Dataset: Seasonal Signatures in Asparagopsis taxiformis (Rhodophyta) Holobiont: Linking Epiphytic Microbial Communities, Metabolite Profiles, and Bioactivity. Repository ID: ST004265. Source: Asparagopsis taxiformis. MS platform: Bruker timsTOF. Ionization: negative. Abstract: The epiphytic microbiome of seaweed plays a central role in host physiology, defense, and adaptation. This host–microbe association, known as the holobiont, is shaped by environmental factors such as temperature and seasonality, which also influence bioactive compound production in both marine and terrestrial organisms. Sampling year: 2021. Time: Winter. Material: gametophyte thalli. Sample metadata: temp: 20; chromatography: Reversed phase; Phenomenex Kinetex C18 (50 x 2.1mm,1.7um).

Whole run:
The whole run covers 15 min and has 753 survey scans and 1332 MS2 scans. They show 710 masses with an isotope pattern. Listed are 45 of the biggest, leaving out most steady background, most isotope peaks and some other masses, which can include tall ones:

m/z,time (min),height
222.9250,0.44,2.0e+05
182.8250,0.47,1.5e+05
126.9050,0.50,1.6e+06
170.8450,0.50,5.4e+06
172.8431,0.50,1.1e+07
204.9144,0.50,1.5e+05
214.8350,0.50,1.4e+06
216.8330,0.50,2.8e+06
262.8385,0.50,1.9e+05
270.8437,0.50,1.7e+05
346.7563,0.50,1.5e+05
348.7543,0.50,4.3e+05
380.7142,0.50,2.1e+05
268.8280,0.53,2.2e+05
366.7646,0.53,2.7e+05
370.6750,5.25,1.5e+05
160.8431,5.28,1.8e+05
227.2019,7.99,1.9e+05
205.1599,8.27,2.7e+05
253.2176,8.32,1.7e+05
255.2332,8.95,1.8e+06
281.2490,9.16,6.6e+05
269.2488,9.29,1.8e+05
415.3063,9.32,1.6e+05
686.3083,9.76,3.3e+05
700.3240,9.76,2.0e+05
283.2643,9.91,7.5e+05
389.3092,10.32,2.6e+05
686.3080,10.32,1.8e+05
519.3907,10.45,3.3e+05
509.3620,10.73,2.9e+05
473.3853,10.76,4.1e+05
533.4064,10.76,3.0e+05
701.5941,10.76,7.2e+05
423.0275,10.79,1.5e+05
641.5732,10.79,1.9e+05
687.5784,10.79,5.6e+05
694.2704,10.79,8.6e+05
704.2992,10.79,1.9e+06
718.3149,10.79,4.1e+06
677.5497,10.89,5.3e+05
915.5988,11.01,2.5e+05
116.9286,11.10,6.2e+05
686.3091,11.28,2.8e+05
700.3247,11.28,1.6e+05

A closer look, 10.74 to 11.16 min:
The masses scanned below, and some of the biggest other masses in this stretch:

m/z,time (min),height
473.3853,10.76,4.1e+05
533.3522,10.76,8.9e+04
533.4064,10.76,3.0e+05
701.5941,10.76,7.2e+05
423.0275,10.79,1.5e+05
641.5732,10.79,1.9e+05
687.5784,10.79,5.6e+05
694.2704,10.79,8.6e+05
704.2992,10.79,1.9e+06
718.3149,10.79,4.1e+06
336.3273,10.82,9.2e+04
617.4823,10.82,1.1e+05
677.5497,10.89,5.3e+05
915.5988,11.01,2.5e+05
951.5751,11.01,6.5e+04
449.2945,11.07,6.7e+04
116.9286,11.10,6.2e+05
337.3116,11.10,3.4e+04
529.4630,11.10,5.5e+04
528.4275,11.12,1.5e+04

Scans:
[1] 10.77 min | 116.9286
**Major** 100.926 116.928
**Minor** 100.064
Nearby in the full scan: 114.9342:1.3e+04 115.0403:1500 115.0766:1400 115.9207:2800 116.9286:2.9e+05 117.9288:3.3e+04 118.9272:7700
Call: Likely inorganic or metal-containing ion. A better scan would help confirm this.

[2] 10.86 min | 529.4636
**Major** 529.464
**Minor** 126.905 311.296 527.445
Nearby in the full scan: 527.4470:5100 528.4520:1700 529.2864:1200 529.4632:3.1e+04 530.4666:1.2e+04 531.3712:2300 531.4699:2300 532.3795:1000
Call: Ion C35H61O3-, likely [M-H]- of C35H62O3; structure open.

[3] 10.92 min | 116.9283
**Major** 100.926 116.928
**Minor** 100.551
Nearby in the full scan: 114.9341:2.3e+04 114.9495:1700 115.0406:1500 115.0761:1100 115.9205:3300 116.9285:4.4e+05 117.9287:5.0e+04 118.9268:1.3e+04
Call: Likely inorganic or metal-containing ion. A better scan would help confirm this.

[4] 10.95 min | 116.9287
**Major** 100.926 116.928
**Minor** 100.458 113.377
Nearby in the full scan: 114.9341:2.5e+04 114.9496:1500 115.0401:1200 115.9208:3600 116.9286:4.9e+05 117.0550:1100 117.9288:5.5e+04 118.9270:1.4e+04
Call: Likely inorganic or metal-containing ion. A better scan would help confirm this.

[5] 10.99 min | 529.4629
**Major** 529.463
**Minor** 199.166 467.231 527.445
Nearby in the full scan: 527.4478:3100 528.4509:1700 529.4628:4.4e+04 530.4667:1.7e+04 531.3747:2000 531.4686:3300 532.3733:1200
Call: Best ion formula, uncertain: C35H61O3-. A better scan would help confirm this.

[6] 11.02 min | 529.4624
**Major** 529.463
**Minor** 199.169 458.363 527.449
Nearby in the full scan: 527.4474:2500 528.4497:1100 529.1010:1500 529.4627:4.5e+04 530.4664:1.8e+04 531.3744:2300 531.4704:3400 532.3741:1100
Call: Best ion formula, uncertain: C35H61O3-. A better scan would help confirm this.

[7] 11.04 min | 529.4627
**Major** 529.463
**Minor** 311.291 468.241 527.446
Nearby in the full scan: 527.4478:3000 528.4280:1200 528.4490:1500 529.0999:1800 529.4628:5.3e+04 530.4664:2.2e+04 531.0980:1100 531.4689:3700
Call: Best ion formula, uncertain: C35H61O3-.

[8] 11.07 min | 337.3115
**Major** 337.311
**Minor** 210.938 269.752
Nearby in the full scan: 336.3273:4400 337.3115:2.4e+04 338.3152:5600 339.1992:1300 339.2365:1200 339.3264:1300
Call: Composition C22H41O2-; not identified further. A better scan would help confirm this.

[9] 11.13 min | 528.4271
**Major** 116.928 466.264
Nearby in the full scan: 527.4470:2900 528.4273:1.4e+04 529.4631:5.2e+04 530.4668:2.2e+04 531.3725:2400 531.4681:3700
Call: Best ion formula, uncertain: C30H58NO6-. A better scan would help confirm this. Much of the strong signal is not assigned to this ion.

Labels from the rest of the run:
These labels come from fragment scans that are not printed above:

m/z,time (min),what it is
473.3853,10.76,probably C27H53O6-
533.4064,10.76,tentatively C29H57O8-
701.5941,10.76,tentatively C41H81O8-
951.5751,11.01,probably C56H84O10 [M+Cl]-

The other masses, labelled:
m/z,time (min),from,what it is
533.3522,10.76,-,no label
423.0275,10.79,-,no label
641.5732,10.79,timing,probably [M-H]- of the molecule that gives 701.5941 (tentatively C39H78O6)
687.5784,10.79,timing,probably [M+HCOO]- of the molecule that gives 701.5941 (tentatively C39H78O6)
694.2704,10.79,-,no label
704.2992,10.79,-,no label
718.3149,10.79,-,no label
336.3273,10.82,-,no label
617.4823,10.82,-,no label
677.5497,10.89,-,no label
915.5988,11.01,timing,probably [M-H]- of the molecule that gives 951.5751 (C56H84O10)
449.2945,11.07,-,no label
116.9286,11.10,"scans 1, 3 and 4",probably an inorganic or metal-containing ion
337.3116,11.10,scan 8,probably C22H41O2-
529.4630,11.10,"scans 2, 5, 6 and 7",probably C35H62O3 [M-H]-
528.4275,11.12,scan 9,tentatively C30H58NO6- (the spectrum may be mixed)

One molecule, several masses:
- At 10.76 min, 3 masses probably come from one molecule, C39H78O6: 701.5941 [M+CH3COO]-, 641.5732 [M-H]- and 687.5784 [M+HCOO]-.
- At 11.01 min, 2 masses probably come from one molecule, C56H84O10: 951.5751 [M+Cl]- and 915.5988 [M-H]-.